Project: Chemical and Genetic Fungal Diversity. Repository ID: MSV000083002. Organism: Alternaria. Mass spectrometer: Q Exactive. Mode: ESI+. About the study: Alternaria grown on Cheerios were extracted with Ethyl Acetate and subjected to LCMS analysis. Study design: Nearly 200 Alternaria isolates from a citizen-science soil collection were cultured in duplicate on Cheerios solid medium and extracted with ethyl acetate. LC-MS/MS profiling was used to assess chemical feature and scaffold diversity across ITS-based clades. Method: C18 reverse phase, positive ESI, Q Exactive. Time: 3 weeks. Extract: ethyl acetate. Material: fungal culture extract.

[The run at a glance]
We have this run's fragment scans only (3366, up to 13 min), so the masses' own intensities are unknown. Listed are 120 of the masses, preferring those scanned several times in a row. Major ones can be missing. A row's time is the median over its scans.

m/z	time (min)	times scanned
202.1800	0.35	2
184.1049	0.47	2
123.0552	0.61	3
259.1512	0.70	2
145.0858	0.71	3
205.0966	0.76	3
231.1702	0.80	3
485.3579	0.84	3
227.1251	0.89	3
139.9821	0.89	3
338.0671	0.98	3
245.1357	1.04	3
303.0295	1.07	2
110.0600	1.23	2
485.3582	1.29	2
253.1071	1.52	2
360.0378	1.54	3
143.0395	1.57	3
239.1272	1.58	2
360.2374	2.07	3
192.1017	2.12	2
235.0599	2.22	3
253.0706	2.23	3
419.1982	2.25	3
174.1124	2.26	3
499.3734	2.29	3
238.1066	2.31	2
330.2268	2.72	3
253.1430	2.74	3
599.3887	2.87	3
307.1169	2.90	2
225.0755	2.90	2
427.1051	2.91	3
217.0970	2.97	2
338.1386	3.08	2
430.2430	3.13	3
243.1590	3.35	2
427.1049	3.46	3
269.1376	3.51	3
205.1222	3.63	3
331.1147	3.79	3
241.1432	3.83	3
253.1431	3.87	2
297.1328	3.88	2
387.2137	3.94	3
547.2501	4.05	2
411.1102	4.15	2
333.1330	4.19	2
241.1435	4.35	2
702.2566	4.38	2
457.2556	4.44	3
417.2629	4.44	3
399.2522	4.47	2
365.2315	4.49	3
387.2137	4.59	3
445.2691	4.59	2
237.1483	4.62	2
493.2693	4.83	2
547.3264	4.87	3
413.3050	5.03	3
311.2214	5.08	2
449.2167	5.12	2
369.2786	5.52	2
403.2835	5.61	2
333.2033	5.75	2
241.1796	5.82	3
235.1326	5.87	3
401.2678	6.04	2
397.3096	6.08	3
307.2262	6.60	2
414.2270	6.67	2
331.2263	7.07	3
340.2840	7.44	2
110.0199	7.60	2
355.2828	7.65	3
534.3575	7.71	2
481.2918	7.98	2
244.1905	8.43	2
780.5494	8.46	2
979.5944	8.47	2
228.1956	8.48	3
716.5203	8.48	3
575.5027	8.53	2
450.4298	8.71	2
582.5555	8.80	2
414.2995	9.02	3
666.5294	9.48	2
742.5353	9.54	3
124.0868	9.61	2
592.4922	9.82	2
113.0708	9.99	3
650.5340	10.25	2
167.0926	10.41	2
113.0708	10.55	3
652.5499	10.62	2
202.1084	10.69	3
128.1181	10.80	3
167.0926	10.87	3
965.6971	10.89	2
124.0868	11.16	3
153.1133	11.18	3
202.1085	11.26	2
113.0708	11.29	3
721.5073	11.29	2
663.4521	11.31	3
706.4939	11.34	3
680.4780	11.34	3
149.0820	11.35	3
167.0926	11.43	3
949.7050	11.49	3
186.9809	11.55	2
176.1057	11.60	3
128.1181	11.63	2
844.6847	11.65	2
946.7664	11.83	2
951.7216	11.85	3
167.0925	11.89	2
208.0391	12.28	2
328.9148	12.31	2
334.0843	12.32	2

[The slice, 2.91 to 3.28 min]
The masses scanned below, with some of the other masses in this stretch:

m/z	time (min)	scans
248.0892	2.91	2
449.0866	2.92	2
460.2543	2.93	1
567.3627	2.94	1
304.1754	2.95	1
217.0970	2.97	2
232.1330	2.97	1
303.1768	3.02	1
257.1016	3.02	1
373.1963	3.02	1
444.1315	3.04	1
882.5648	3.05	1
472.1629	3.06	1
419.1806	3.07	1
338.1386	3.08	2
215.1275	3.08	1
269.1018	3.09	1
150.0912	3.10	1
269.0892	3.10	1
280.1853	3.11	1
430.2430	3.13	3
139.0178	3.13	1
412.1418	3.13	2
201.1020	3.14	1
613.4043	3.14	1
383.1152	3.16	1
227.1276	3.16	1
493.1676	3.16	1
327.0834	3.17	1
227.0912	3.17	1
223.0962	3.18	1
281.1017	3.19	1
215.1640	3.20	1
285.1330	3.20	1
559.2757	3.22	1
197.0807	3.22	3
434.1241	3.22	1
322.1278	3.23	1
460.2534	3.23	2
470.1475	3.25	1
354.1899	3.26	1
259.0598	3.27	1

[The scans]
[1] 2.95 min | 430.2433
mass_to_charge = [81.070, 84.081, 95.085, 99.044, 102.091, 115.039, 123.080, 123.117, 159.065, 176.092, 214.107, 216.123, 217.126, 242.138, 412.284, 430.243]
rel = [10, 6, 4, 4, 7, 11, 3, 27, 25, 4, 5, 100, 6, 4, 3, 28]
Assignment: Likely COC(=O)CCC(=O)OCCN1C(C)(C)CC(OC(=O)CCC(=O)OC)CC1(C)C (C21H35NO8, [M+H]+). Likely class: Carboxylic acids and derivatives.
Annotated peaks:
  81.070 = C6H9+
  84.081 = C5H10N+ tetrahydropyridinium (piperidine type)
  102.091 = C5H12NO+
  115.039 = C5H7O3+ from *C(=O)CCC(=O)OC
  123.117 = C9H15+
  159.065 = C7H11O4+ from *CCOC(=O)CCC(=O)OC
  176.092 = C7H14NO4+
  214.107 = C10H16NO4+
  216.123 = C10H18NO4+
  242.138 = C12H20NO4+ loss of C9H16O4
  430.243 = C21H36NO8+ precursor
Structure candidates for C21H35NO8 [M+H]+, most likely first:
  COC(=O)CCC(=O)OCCN1C(C)(C)CC(OC(=O)CCC(=O)OC)CC1(C)C, p=0.77
  other, p=0.23

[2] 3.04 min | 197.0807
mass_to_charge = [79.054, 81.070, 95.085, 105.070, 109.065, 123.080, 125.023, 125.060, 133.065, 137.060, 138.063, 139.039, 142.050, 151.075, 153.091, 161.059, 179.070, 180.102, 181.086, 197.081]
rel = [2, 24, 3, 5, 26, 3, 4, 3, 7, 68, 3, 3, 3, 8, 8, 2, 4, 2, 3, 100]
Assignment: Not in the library, but it fragments like Terrein (CCCC1CC(=O)C(=O)C1=O) offset by +42.0106 = +C2H2O. So [M+H]+ of C10H12O4. The scaffold is a hypothesis.
Annotated peaks:
  79.054 = C6H7+ loss of C4H6O4
  81.070 = C6H9+ loss of C4H4O4
  109.065 = C7H9O+ loss of C3H4O3
  123.080 = C8H11O+ loss of C2H2O3
  133.065 = C9H9O+ loss of CH2O2 + H2O
  137.060 = C8H9O2+ loss of C2H4O2
  151.075 = C9H11O2+ loss of CH2O2
  161.059 = C10H9O2+ loss of 2 H2O
  179.070 = C10H11O3+ loss of H2O
  197.081 = C10H13O4+ precursor

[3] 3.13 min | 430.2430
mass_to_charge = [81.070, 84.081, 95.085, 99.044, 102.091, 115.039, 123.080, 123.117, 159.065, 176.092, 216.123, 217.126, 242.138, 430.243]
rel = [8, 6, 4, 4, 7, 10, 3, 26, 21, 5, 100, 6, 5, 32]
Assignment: Likely COC(=O)CCC(=O)OCCN1C(C)(C)CC(OC(=O)CCC(=O)OC)CC1(C)C (C21H35NO8, [M+H]+).
Annotated peaks:
  81.070 = C6H9+
  84.081 = C5H10N+ tetrahydropyridinium (piperidine type)
  102.091 = C5H12NO+
  115.039 = C5H7O3+ from *C(=O)CCC(=O)OC
  123.117 = C9H15+
  159.065 = C7H11O4+ from *CCOC(=O)CCC(=O)OC
  176.092 = C7H14NO4+
  216.123 = C10H18NO4+
  242.138 = C12H20NO4+ loss of C9H16O4
  430.243 = C21H36NO8+ precursor
Structure candidates for C21H35NO8 [M+H]+, most likely first:
  COC(=O)CCC(=O)OCCN1C(C)(C)CC(OC(=O)CCC(=O)OC)CC1(C)C, p=0.77
  other, p=0.23

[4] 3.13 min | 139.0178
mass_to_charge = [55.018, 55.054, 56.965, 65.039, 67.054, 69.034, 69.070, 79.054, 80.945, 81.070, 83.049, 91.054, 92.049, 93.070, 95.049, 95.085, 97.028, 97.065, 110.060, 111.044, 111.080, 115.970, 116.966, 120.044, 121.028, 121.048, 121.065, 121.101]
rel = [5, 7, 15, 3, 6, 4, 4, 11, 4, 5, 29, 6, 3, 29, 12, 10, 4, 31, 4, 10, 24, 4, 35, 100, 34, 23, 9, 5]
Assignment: Unknown.

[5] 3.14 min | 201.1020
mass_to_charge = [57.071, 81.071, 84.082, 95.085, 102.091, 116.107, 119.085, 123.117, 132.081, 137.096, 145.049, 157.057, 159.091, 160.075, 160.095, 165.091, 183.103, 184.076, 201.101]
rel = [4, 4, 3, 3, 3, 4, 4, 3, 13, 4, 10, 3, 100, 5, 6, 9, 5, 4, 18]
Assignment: Composition C12H13N2O+; not identified further.
Annotated peaks:
  81.071 = C6H9+ loss of C6H4N2O
  132.081 = C9H10N+ loss of C3H3NO
  159.091 = C10H11N2+ loss of C2H2O
  160.075 = C10H10NO+ loss of C2H3N
  201.101 = C12H13N2O+ precursor

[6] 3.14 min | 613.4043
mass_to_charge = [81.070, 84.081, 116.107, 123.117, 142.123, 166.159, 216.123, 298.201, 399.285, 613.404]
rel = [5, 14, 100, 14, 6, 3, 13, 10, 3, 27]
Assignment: Likely formula C32H56N2O9 ([M+H]+, ion C32H57N2O9+).
Annotated peaks:
  81.070 = C6H9+
  84.081 = C5H10N+
  116.107 = C6H14NO+
  123.117 = C9H15+
  142.123 = C8H16NO+
  216.123 = C10H18NO4+
  298.201 = C16H28NO4+
  613.404 = C32H57N2O9+ precursor

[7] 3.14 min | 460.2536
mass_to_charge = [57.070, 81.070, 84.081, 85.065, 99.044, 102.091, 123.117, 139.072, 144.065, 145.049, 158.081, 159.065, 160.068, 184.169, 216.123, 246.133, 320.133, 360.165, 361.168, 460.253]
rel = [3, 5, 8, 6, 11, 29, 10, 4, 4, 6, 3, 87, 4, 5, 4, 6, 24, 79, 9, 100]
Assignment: Likely formula C22H37NO9 ([M+H]+, ion C22H38NO9+).
Annotated peaks:
  81.070 = C6H9+
  84.081 = C5H10N+
  85.065 = C5H9O+
  99.044 = C5H7O2+
  102.091 = C5H12NO+
  123.117 = C9H15+
  144.065 = C6H10NO3+
  145.049 = C6H9O4+
  159.065 = C7H11O4+
  184.169 = C11H22NO+
  216.123 = C10H18NO4+
  246.133 = C11H20NO5+
  320.133 = C13H22NO8+ loss of C9H16O
  360.165 = C16H26NO8+ loss of C6H12O
  460.253 = C22H38NO9+ precursor
Structure candidates for C22H37NO9 [M+H]+, most likely first:
  COC(=O)CCC(=O)OCCOC(=O)CCC(=O)OCCN1C(C)(C)CC(O)CC1(C)C (in silico), p=0.18
  other, p=0.82

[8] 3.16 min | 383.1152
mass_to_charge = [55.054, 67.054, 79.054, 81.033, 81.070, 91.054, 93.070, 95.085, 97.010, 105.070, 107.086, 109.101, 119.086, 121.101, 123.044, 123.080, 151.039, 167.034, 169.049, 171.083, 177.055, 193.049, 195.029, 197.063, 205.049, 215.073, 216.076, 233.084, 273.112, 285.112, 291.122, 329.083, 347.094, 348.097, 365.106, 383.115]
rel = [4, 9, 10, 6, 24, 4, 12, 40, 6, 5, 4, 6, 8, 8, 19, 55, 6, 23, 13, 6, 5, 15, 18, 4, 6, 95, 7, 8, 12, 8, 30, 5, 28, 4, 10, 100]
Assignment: Likely formula C18H22O7S ([M+H]+, ion C18H23O7S+).
Annotated peaks:
  55.054 = C4H7+
  67.054 = C5H7+
  79.054 = C6H7+
  81.033 = C5H5O+
  81.070 = C6H9+
  91.054 = C7H7+
  93.070 = C7H9+
  95.085 = C7H11+
  97.010 = C5H5S+
  105.070 = C8H9+
  107.086 = C8H11+
  109.101 = C8H13+
  119.086 = C9H11+
  123.044 = C7H7O2+
  123.080 = C8H11O+
  151.039 = C8H7O3+
  167.034 = C8H7O4+
  169.049 = C8H9O4+
  171.083 = C9H15OS+
  177.055 = C10H9O3+
  193.049 = C10H9O4+ loss of C8H14O3S
  195.029 = C9H7O5+ loss of C9H16O2S
  197.063 = C10H13O2S+ loss of C8H10O5
  205.049 = C11H9O4+ loss of C7H14O3S
  215.073 = C10H15O3S+ loss of C8H8O4
  233.084 = C10H17O4S+ loss of C8H6O3
  273.112 = C16H17O4+ loss of C2H6O3S
  285.112 = C17H17O4+
  291.122 = C16H19O5+ loss of C2H4O2S
  329.083 = C18H17O4S+ loss of 3 H2O
  347.094 = C18H19O5S+ loss of 2 H2O
  383.115 = C18H23O7S+ precursor
Structure candidates for C18H22O7S [M+H]+, most likely first:
  CC1CCCC(SCC(=O)O)CC(=O)c2c(O)cc(O)cc2CC(=O)O1 (in silico), p=0.09
  CC1CC(C)OC(=O)c2c(O)cc(O)cc2CSCC(=O)C(=O)C(O)C1, p=0.04
  other, p=0.87

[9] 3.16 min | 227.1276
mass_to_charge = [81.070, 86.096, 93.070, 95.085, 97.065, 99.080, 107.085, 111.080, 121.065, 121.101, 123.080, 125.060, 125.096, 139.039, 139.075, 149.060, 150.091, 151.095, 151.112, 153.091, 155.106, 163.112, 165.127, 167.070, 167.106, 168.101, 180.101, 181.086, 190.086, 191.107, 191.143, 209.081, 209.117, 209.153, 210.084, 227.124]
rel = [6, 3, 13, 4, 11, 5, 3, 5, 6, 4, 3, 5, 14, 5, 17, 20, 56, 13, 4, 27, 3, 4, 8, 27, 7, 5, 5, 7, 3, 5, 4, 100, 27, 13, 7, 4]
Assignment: Composition C12H19O4+; not identified further.

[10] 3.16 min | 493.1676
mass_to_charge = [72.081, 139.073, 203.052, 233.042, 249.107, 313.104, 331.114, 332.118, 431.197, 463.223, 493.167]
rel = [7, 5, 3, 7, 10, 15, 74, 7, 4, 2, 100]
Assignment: Likely formula C22H30O11 ([M+Na]+, ion C22H30NaO11+).
Annotated peaks:
  139.073 = C6H12NaO2+
  233.042 = C10H10NaO5+
  313.104 = C16H18NaO5+ loss of C6H12O6
  331.114 = C16H20NaO6+ loss of C6H10O5
  493.167 = C22H30NaO11+ precursor

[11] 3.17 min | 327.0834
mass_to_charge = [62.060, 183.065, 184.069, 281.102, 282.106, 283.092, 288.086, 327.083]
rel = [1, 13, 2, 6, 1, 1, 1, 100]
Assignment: Tentative composition C16H16NaO6+.
Annotated peaks:
  183.065 = C9H11O4+ loss of C7H5NaO2
  327.083 = C16H16NaO6+ precursor

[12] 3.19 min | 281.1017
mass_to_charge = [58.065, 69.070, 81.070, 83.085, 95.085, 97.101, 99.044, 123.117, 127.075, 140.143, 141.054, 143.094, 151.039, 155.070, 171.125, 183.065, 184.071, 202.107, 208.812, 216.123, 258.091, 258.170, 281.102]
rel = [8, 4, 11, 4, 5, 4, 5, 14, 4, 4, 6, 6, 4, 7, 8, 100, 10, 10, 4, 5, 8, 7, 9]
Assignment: Likely formula C14H16O6 ([M+H]+, ion C14H17O6+).
Annotated peaks:
  69.070 = C5H9+
  81.070 = C6H9+
  95.085 = C7H11+ loss of C7H6O6
  97.101 = C7H13+ loss of C7H4O6
  99.044 = C5H7O2+ loss of C9H10O4
  127.075 = C7H11O2+ loss of C7H6O4
  141.054 = C7H9O3+ loss of C7H8O3
  155.070 = C8H11O3+ loss of C6H6O3
  183.065 = C9H11O4+ loss of C5H6O2
  281.102 = C14H17O6+ precursor
Structure candidates for C14H16O6 [M+H]+, most likely first:
  COc1cc(C=O)cc(OC)c1OC(=O)CCC(C)=O (in silico), p=0.12
  other, p=0.88

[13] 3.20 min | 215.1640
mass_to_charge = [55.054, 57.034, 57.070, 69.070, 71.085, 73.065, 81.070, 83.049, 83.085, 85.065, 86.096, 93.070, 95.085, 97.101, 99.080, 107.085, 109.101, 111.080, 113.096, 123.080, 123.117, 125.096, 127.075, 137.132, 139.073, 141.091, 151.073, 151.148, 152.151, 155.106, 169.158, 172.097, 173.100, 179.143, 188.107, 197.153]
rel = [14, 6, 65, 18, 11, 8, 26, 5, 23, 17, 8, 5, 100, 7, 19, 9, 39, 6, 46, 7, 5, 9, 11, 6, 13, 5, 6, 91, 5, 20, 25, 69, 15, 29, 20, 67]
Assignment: Likely formula C12H22O3 ([M+H]+, ion C12H23O3+).
Annotated peaks:
  55.054 = C4H7+ loss of C8H16O3
  57.034 = C3H5O+ loss of C9H18O2
  57.070 = C4H9+ loss of C8H14O3
  69.070 = C5H9+ loss of C7H14O3
  71.085 = C5H11+ loss of C7H12O3
  73.065 = C4H9O+ loss of C8H14O2
  81.070 = C6H9+ loss of C6H14O3
  83.049 = C5H7O+ loss of C7H16O2
  83.085 = C6H11+ loss of C6H12O3
  85.065 = C5H9O+ loss of C7H14O2
  93.070 = C7H9+
  95.085 = C7H11+ loss of C5H12O3
  97.101 = C7H13+ loss of C5H10O3
  99.080 = C6H11O+ loss of C6H12O2
  107.085 = C8H11+
  109.101 = C8H13+ loss of C4H10O3
  111.080 = C7H11O+ loss of C5H12O2
  113.096 = C7H13O+ loss of C5H10O2
  123.117 = C9H15+ loss of C3H8O3
  125.096 = C8H13O+ loss of C4H10O2
  127.075 = C7H11O2+ loss of C5H12O
  137.132 = C10H17+ loss of C2H6O3
  141.091 = C8H13O2+ loss of C4H10O
  151.148 = C11H19+ loss of CH2O2 + H2O
  155.106 = C9H15O2+ loss of C3H8O
  169.158 = C11H21O+ loss of CH2O2
  179.143 = C12H19O+ loss of 2 H2O
  197.153 = C12H21O2+ loss of H2O

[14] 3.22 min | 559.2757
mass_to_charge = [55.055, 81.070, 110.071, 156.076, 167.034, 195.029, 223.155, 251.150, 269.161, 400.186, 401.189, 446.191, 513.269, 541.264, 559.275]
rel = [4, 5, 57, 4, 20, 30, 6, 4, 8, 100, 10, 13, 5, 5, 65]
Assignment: Likely formula C28H38N4O8 ([M+H]+, ion C28H39N4O8+).
Annotated peaks:
  81.070 = C6H9+
  110.071 = C5H8N3+
  156.076 = C6H10N3O2+
  167.034 = C8H7O4+
  195.029 = C9H7O5+
  223.155 = C11H19N4O+
  251.150 = C12H19N4O2+
  269.161 = C12H21N4O3+
  400.186 = C21H26N3O5+ loss of C7H13NO3
  446.191 = C22H28N3O7+ loss of C6H11NO
  513.269 = C27H37N4O6+ loss of CH2O2
  541.264 = C28H37N4O7+ loss of H2O
  559.275 = C28H39N4O8+ precursor

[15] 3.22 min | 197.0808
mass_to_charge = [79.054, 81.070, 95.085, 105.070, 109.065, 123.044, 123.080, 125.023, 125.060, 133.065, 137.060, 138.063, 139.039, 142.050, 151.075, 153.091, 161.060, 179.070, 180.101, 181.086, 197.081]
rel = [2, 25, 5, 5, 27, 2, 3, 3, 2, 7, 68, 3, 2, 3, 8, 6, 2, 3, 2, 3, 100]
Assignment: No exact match. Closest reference: Terrein, CCCC1CC(=O)C(=O)C1=O ([M+H]+ 155.0703), shifted by +42.0106 (+C2H2O). That gives C10H12O4 ([M+H]+). The formula is firmer than the structure.
Annotated peaks:
  79.054 = C6H7+ loss of C4H6O4
  81.070 = C6H9+ loss of C4H4O4
  109.065 = C7H9O+ loss of C3H4O3
  123.080 = C8H11O+ loss of C2H2O3
  133.065 = C9H9O+ loss of CH2O2 + H2O
  137.060 = C8H9O2+ loss of C2H4O2
  151.075 = C9H11O2+ loss of CH2O2
  161.060 = C10H9O2+ loss of 2 H2O
  179.070 = C10H11O3+ loss of H2O
  197.081 = C10H13O4+ precursor

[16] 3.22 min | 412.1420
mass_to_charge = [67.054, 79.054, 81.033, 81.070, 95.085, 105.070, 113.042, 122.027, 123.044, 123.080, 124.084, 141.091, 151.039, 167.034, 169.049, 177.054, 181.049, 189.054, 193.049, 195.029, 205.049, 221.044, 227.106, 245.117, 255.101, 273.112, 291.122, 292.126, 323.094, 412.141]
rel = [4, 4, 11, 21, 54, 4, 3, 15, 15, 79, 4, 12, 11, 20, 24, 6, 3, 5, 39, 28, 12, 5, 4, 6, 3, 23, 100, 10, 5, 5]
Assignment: Likely formula C19H25NO7S ([M+H]+, ion C19H26NO7S+).
Annotated peaks:
  67.054 = C5H7+
  81.033 = C5H5O+
  81.070 = C6H9+
  95.085 = C7H11+
  122.027 = C3H8NO2S+
  123.044 = C7H7O2+
  123.080 = C8H11O+
  141.091 = C8H13O2+
  151.039 = C8H7O3+
  167.034 = C8H7O4+
  169.049 = C8H9O4+
  177.054 = C10H9O3+
  189.054 = C11H9O3+
  193.049 = C10H9O4+
  195.029 = C9H7O5+
  205.049 = C11H9O4+
  221.044 = C11H9O5+ loss of C8H17NO2S
  227.106 = C15H15O2+ loss of C4H11NO5S
  245.117 = C15H17O3+ loss of C4H9NO4S
  273.112 = C16H17O4+ loss of C3H9NO3S
  291.122 = C16H19O5+ loss of C3H7NO2S
  323.094 = C16H19O5S+ loss of C3H7NO2
  412.141 = C19H26NO7S+ precursor
Structure candidates for C19H25NO7S [M+H]+, most likely first:
  CC1CCCC(SCC(N)C(=O)O)CC(=O)c2c(O)cc(O)cc2CC(=O)O1 (in silico), p=0.22
  other, p=0.78

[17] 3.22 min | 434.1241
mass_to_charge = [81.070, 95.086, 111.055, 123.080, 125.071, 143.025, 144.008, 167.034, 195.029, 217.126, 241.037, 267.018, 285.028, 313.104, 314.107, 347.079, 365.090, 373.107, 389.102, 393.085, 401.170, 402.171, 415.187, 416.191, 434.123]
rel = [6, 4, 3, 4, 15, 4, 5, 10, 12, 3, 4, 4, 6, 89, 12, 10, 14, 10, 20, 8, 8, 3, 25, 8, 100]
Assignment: Likely formula C19H25NO7S ([M+Na]+, ion C19H25NNaO7S+).
Annotated peaks:
  81.070 = C6H9+
  95.086 = C7H11+
  123.080 = C8H11O+
  167.034 = C8H7O4+
  195.029 = C9H7O5+
  241.037 = C7H13O7S+ loss of C12H12NNa
  313.104 = C16H18NaO5+ loss of C3H7NO2S
  347.079 = C15H18NNaO5S+•
  365.090 = C15H20NNaO6S+•
  373.107 = C18H22NaO5S+ loss of CH3NO2
  389.102 = C18H22NaO6S+ loss of CH3NO
  434.123 = C19H25NNaO7S+ precursor
Structure candidates for C19H25NO7S [M+Na]+, most likely first:
  CC1CCCC(SCC(N)C(=O)O)CC(=O)c2c(O)cc(O)cc2CC(=O)O1 (in silico), p=0.19
  CC1CCCC(SCC(N)C(=O)O)CC(=O)Cc2cc(O)cc(O)c2C(=O)O1 (in silico), p=0.04
  other, p=0.77

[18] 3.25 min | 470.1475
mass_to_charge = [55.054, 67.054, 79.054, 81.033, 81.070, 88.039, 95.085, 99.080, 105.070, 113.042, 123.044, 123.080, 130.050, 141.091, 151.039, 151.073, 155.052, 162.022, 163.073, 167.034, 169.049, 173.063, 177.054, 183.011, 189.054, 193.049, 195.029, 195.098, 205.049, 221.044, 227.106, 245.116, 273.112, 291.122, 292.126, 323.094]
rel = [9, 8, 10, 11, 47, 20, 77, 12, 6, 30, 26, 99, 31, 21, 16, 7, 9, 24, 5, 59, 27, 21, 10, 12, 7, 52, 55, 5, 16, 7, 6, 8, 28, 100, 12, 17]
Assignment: Likely formula C21H27NO9S ([M+H]+, ion C21H28NO9S+).
Annotated peaks:
  55.054 = C4H7+
  67.054 = C5H7+
  79.054 = C6H7+
  81.033 = C5H5O+
  81.070 = C6H9+
  88.039 = C3H6NO2+
  95.085 = C7H11+
  99.080 = C6H11O+
  105.070 = C8H9+
  113.042 = C6H9S+
  123.044 = C7H7O2+
  123.080 = C8H11O+
  130.050 = C5H8NO3+
  141.091 = C8H13O2+
  151.039 = C8H7O3+
  155.052 = C8H11OS+
  162.022 = C5H8NO3S+
  167.034 = C8H7O4+
  169.049 = C8H9O4+
  173.063 = C8H13O2S+
  177.054 = C10H9O3+
  183.011 = C8H7O3S+
  189.054 = C11H9O3+
  193.049 = C10H9O4+
  195.029 = C9H7O5+
  205.049 = C11H9O4+
  221.044 = C11H9O5+
  227.106 = C15H15O2+
  245.116 = C15H17O3+
  273.112 = C16H17O4+ loss of C5H11NO5S
  291.122 = C16H19O5+ loss of C5H9NO4S
  323.094 = C16H19O5S+ loss of C5H9NO4
Structure candidates for C21H27NO9S [M+H]+, most likely first:
  CC(=O)NC(CS(=O)C1CCCC(C)OC(=O)Cc2cc(O)cc(O)c2C(=O)C1)C(=O)O (in silico), p=0.21
  other, p=0.79

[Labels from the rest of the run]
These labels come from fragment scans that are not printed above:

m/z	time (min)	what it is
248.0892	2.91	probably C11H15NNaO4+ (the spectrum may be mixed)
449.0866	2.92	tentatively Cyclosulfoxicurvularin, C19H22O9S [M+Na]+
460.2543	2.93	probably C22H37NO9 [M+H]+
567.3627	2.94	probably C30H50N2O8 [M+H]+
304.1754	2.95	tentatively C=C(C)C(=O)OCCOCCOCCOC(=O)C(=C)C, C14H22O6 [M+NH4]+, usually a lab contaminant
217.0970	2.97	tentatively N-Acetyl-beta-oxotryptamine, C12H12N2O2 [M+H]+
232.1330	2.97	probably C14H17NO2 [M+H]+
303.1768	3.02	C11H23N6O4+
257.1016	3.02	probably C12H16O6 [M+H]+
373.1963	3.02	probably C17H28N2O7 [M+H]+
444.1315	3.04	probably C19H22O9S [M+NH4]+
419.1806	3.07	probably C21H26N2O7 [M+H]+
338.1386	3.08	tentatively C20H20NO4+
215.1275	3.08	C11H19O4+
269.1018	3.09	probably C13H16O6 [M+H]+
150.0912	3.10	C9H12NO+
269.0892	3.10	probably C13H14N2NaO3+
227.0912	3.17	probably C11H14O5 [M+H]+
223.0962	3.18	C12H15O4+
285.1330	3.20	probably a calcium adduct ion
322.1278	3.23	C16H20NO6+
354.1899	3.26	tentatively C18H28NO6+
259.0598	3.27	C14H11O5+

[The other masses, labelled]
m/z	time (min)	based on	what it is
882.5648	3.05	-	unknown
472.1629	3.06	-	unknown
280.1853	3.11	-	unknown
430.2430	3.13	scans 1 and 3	likely COC(=O)CCC(=O)OCCN1C(C)(C)CC(OC(=O)CCC(=O)OC)CC1(C)C, C21H35NO8 [M+H]+, usually a lab contaminant
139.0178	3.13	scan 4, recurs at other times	unknown (perhaps background, or a peak's tail)
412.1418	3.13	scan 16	probably C19H25NO7S [M+H]+
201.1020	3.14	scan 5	C12H13N2O+
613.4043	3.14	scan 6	probably C32H56N2O9 [M+H]+
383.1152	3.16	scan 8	probably C18H22O7S [M+H]+
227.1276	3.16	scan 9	probably C12H19O4+
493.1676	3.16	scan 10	probably C22H30O11 [M+Na]+
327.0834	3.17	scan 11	tentatively C16H16NaO6+
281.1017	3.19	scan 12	probably C14H16O6 [M+H]+
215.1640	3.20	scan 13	probably C12H22O3 [M+H]+
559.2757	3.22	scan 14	probably C28H38N4O8 [M+H]+
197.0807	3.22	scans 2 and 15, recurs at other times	probably C10H12O4 [M+H]+ (perhaps background, or a peak's tail)
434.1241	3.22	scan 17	probably C19H25NO7S [M+Na]+
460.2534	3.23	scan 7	probably C22H37NO9 [M+H]+
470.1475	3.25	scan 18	probably C21H27NO9S [M+H]+